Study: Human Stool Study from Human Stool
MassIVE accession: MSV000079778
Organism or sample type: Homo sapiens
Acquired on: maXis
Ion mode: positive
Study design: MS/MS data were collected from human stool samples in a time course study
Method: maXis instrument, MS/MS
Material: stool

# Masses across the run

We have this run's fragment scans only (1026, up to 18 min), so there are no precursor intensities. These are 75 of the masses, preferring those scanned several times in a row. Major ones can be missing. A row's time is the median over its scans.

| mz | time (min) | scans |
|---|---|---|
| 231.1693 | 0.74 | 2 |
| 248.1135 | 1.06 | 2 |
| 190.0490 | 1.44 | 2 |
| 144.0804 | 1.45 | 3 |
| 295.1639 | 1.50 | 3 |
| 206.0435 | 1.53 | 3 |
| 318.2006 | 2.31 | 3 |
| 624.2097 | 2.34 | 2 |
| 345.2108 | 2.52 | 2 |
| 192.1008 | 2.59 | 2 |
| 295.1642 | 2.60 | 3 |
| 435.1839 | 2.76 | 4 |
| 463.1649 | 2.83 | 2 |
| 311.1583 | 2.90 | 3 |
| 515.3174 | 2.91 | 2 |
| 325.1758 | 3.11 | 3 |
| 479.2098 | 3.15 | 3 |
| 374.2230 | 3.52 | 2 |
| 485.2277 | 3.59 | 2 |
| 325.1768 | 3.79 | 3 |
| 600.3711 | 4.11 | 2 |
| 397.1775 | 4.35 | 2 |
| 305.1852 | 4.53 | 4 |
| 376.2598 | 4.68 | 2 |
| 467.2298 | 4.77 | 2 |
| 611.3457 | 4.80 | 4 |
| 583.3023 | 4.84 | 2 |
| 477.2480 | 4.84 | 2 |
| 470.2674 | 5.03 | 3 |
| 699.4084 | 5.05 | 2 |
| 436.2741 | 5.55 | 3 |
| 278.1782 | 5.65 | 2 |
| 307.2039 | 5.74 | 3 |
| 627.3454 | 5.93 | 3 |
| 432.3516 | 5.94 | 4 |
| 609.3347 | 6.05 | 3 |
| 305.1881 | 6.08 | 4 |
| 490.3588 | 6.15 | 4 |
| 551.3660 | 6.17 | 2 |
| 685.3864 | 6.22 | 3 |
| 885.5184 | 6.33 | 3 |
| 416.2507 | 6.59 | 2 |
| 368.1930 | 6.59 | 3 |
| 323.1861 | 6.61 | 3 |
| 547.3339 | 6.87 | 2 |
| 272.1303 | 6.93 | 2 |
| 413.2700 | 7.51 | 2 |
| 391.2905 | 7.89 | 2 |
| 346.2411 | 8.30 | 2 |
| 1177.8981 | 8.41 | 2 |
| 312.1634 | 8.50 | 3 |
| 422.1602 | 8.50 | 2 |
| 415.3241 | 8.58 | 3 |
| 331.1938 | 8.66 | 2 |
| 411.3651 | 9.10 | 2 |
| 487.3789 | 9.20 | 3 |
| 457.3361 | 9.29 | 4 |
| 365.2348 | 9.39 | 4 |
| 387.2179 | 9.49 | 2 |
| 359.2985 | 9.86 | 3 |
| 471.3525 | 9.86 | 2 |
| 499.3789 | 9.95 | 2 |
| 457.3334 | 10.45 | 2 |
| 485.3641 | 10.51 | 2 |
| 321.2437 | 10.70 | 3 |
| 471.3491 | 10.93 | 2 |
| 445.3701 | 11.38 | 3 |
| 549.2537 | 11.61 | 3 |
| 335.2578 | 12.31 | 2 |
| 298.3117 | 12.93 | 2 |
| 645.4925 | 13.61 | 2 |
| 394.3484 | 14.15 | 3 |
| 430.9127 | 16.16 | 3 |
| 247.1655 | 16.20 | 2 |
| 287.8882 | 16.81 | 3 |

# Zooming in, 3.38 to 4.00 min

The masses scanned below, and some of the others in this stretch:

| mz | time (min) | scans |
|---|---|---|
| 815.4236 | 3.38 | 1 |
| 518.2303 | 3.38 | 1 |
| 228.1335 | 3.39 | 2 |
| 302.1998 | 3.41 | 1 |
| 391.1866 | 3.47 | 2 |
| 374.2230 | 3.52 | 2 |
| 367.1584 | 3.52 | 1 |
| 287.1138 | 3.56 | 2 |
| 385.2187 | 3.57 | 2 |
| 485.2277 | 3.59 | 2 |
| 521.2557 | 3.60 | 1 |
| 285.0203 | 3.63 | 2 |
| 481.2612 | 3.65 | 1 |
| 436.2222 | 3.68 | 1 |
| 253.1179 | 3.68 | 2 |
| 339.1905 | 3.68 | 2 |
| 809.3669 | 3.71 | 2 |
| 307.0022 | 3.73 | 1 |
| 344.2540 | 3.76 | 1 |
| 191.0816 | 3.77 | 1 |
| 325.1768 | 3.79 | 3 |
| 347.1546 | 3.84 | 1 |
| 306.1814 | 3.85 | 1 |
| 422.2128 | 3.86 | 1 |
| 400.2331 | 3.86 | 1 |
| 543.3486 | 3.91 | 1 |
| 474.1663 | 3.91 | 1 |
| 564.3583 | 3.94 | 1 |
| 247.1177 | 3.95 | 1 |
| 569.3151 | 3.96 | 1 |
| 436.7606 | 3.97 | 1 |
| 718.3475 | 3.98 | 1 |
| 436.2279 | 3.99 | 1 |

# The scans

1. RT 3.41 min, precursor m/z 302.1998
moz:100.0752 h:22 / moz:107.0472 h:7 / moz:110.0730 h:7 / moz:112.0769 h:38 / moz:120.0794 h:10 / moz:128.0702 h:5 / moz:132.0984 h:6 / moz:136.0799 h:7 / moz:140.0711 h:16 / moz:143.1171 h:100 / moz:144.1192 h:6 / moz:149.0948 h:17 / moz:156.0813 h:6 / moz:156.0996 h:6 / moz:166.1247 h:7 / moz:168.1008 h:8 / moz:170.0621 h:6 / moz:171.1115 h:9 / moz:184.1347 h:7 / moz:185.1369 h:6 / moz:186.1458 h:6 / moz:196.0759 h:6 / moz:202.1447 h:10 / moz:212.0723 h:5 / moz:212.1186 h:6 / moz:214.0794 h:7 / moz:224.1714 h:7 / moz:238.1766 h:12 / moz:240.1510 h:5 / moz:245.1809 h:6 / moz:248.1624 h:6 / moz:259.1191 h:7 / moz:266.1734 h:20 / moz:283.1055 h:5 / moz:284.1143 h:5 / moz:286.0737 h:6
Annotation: Small ions: 166.1247 C10H16NO+, 112.0769 C6H10NO+. No formula scored well. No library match.

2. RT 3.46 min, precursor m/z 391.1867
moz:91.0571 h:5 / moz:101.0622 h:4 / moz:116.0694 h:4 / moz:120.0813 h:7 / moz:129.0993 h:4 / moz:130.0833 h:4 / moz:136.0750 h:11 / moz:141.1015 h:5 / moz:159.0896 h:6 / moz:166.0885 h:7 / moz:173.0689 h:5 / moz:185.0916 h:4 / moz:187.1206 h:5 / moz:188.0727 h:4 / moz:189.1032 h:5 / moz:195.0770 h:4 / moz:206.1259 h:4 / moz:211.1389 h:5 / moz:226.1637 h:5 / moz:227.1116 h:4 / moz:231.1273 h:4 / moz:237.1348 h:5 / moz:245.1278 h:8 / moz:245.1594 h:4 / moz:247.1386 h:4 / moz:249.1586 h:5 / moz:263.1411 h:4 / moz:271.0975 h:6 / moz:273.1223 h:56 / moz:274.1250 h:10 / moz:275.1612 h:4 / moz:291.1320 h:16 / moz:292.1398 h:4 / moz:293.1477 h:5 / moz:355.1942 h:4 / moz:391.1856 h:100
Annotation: Precursor loses C6H10O4 to 245.1278. Small ions: 120.0813 C8H10N+. No formula scored well. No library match.

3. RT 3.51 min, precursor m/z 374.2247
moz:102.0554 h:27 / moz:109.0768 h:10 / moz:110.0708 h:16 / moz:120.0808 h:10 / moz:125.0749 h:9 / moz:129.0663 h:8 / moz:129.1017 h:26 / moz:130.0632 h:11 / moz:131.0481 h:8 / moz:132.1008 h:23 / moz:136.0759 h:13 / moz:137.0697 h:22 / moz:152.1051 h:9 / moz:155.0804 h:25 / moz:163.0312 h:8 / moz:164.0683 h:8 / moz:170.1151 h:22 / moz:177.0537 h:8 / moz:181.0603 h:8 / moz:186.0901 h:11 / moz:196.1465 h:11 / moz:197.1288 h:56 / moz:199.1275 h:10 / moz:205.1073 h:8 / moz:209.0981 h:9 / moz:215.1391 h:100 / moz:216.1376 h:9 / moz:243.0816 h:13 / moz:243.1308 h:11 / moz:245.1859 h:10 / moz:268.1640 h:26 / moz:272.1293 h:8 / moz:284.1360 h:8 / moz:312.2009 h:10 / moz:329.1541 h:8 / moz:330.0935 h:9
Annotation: Small ions: 109.0768 C6H9N2+, 102.0554 C4H8NO2+. No formula scored well. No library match.

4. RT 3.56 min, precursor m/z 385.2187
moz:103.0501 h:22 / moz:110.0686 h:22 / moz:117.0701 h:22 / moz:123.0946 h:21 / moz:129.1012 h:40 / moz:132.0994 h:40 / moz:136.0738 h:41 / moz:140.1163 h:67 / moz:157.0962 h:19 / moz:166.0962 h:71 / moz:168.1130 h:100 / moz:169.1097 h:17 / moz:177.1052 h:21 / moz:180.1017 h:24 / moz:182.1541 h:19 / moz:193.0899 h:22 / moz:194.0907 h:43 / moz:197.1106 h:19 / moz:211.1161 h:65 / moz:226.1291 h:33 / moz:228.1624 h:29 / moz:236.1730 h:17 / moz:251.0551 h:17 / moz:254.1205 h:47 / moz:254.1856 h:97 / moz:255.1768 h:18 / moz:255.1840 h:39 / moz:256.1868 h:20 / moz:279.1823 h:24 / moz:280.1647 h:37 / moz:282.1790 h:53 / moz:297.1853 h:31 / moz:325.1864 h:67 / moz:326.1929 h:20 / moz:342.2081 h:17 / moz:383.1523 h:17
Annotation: Small ions: 117.0701 C9H9+, 103.0501 C3H7N2O2+. No formula scored well. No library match.

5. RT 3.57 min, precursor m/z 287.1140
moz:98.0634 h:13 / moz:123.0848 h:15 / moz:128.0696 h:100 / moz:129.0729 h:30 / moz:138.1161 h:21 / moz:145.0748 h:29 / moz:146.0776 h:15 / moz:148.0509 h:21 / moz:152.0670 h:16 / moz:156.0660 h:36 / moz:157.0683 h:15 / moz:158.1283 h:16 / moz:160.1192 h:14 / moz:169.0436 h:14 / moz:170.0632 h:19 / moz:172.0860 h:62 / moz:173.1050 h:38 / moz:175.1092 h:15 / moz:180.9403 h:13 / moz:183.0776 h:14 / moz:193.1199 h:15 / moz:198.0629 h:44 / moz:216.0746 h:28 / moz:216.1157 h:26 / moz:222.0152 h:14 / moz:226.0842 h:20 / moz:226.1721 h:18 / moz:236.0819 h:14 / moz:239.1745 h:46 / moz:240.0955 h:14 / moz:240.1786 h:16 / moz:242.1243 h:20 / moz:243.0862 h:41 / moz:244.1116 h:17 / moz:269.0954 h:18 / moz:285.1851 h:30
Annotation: Best ion formula, uncertain: C14H15N4O3+. This scan alone may not settle the call.

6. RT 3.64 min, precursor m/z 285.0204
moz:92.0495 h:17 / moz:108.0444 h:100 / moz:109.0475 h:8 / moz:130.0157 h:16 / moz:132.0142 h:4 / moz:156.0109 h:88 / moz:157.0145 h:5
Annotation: Likely Sulfachloropyridazine, Nc1ccc(S(=O)(=O)Nc2ccc(Cl)nn2)cc1 (C10H9ClN4O2S, [M+H]+). Confidence 0.83. Class: Benzene and substituted derivatives.
Assigned peaks:
- 92.0495 C6H6N+ (piece *c1ccc(N)cc1)
- 108.0444 C6H6NO+
- 156.0109 C4H4N4OS+•
Candidates for C10H9ClN4O2S [M+H]+, with the chance of each:
- Sulfachloropyridazine, Nc1ccc(S(=O)(=O)Nc2ccc(Cl)nn2)cc1: 83%
- Sulfaclozine, Nc1ccc(S(=O)(=O)Nc2cncc(Cl)n2)cc1: 5%
- not listed: 12%

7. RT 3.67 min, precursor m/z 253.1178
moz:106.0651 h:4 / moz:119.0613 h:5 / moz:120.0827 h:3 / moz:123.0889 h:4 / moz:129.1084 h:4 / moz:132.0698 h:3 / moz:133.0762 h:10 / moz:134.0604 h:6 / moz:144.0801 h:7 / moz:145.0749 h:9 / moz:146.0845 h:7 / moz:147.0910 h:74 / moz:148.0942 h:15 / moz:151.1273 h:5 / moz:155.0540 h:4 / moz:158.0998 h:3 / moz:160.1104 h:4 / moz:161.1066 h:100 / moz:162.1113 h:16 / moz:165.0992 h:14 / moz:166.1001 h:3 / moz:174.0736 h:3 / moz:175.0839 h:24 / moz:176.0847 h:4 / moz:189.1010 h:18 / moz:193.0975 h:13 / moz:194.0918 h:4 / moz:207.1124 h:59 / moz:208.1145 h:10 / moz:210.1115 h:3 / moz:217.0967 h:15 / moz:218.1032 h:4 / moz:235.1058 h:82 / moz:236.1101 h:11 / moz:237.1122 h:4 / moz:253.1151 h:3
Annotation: Likely formula C12H16N2O4 ([M+H]+, ion C12H17N2O4+).

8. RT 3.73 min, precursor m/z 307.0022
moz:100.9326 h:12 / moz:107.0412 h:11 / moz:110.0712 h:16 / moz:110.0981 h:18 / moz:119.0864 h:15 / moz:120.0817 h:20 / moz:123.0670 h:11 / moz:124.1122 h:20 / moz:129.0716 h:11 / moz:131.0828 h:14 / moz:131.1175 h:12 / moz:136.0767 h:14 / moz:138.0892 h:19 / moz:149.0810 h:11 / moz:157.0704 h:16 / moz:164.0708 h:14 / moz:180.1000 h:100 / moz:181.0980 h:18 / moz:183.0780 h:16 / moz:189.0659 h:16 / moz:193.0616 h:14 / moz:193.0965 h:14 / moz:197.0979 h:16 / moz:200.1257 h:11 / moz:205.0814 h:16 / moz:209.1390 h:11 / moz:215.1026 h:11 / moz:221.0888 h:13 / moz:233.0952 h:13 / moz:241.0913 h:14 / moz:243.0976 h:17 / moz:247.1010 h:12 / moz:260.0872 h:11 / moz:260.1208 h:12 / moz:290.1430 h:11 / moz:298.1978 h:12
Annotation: No formula scored well. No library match.

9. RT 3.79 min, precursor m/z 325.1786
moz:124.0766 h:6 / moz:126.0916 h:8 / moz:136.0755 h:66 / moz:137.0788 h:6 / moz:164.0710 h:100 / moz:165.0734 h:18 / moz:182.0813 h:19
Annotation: Best ion formula, uncertain: C16H25N2O5+. This spectrum alone may not be enough to confirm it. Confidence 0.71.
Assigned peaks:
- 124.0766 C7H10NO+
- 126.0916 C7H12NO+
- 136.0755 C8H10NO+
- 164.0710 C9H10NO2+
- 182.0813 C9H12NO3+

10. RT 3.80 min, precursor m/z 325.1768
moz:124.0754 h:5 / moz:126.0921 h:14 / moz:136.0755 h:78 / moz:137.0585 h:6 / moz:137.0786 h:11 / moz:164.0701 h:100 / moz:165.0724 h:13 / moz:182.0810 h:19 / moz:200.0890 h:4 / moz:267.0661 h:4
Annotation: Best ion formula, uncertain: C16H25N2O5+. This spectrum alone may not be enough to confirm it.

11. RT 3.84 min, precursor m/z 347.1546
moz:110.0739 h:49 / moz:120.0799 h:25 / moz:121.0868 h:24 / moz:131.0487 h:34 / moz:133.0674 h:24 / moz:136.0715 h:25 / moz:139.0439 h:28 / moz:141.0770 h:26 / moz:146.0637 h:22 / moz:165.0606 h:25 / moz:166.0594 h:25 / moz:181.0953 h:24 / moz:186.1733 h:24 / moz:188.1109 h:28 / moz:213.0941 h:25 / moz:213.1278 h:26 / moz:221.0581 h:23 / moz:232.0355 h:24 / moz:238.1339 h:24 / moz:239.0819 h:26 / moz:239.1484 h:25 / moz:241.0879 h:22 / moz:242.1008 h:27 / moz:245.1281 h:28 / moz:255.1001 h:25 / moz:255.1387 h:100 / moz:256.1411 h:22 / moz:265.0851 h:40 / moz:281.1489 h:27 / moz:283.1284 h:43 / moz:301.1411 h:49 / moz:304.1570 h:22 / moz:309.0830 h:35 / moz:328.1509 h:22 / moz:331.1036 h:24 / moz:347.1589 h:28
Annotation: Small ions: 141.0770 C5H9N4O+, 121.0868 C5H13O3+. No formula scored well. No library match.

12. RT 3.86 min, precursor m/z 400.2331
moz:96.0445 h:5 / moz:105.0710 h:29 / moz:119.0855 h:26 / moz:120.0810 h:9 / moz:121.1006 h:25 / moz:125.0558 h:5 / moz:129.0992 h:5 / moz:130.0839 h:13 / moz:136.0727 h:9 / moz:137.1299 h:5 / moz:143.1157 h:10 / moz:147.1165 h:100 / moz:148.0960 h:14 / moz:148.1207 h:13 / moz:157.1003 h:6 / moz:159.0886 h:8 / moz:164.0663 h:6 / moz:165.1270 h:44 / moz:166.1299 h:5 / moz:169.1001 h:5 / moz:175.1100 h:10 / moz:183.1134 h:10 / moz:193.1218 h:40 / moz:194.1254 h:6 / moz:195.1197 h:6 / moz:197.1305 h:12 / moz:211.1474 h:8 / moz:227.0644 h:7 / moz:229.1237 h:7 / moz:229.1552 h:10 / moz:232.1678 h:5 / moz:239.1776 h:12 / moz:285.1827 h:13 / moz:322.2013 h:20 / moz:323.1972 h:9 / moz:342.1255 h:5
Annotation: Small ions: 120.0810 C8H10N+, 105.0710 C8H9+. No formula scored well. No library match.

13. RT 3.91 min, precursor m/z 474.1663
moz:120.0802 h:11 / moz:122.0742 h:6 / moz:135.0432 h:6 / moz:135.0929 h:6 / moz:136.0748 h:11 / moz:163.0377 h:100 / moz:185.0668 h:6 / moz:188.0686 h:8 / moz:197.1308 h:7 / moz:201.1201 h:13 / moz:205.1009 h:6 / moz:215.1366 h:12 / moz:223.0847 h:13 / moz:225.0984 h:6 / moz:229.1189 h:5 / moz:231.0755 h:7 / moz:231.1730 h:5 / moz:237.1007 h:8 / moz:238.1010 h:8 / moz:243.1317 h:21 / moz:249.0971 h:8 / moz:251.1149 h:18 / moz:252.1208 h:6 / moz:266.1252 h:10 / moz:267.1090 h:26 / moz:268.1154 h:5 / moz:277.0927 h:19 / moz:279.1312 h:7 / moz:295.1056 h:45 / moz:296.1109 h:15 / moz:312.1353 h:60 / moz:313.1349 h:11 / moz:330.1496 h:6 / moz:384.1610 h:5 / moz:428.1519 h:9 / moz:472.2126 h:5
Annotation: Likely formula C26H23N3O6 ([M+H]+, ion C26H24N3O6+). Confidence 0.72.
Assigned peaks:
- 120.0802 C8H10N+
- 135.0929 C8H11N2+
- 163.0377 C7H5N3O2+•
- 188.0686 C6H10N3O4+
- 205.1009 C16H13+
- 223.0847 C11H13NO4+•
- 251.1149 C13H17NO4+•
- 268.1154 C20H14N+
- 295.1056 C14H17NO6+•
- 312.1353 C17H18N3O3+
- 313.1349 C21H17N2O+
- 330.1496 C22H20NO2+
- 384.1610 C25H22NO3+ (loss of CH2N2O3)

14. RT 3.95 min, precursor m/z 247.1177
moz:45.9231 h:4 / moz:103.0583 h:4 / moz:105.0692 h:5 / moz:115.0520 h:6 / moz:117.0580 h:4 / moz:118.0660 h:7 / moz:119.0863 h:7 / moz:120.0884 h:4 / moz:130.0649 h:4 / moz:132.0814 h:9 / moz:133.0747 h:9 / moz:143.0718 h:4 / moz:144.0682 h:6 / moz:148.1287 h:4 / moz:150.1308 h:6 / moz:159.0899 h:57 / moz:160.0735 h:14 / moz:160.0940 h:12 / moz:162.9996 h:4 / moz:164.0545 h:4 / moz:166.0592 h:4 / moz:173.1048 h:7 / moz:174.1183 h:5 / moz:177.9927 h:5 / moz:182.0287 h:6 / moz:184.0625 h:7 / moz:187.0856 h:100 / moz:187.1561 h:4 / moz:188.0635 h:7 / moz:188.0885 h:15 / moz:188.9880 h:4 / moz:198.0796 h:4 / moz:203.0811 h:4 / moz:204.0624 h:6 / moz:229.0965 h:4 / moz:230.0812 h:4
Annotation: Small ions: 132.0814 C9H10N+, 119.0863 C9H11+, 118.0660 C8H8N+. No formula scored well. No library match.

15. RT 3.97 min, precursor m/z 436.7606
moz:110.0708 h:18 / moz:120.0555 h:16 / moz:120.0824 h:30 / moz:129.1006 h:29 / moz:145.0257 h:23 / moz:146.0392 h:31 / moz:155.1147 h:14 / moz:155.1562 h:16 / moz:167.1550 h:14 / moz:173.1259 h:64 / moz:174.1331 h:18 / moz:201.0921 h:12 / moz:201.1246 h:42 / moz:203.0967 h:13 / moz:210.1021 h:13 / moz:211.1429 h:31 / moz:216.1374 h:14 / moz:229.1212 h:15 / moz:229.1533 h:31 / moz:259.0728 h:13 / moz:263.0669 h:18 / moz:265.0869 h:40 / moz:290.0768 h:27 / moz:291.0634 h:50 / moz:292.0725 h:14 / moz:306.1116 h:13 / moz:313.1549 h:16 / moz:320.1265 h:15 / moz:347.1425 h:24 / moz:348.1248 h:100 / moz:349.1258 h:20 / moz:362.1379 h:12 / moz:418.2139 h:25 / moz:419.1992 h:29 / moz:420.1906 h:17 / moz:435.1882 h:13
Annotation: Small ions: 167.1550 C10H19N2+, 155.1562 C9H19N2+, 120.0824 C8H10N+. No formula scored well. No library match.

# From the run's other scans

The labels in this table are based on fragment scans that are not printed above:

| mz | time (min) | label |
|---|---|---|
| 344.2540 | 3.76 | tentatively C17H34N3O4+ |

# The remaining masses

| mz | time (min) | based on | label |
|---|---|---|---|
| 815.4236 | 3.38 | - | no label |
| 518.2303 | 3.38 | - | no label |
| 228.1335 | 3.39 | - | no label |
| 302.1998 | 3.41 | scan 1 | no label |
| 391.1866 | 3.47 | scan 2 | no label |
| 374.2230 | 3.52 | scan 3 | no label |
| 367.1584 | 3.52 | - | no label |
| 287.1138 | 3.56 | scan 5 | tentatively C14H15N4O3+ |
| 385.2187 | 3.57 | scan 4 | no label |
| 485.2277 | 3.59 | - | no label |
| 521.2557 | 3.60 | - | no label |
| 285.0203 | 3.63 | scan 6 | likely Sulfachloropyridazine, C10H9ClN4O2S [M+H]+, often an added standard |
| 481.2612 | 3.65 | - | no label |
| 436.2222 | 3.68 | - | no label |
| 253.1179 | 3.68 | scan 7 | probably C12H16N2O4 [M+H]+ |
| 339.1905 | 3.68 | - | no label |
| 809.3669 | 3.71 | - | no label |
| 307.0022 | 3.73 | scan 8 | no label |
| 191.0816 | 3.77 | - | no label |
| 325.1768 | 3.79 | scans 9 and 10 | tentatively C16H25N2O5+ |
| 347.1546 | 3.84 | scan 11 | no label |
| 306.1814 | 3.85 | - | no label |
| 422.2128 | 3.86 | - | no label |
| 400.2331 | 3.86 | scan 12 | no label |
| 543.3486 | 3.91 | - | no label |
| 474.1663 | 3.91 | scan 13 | probably C26H23N3O6 [M+H]+ |
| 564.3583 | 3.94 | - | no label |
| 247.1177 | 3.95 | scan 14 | no label |
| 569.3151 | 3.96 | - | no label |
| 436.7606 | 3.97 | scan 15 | no label |
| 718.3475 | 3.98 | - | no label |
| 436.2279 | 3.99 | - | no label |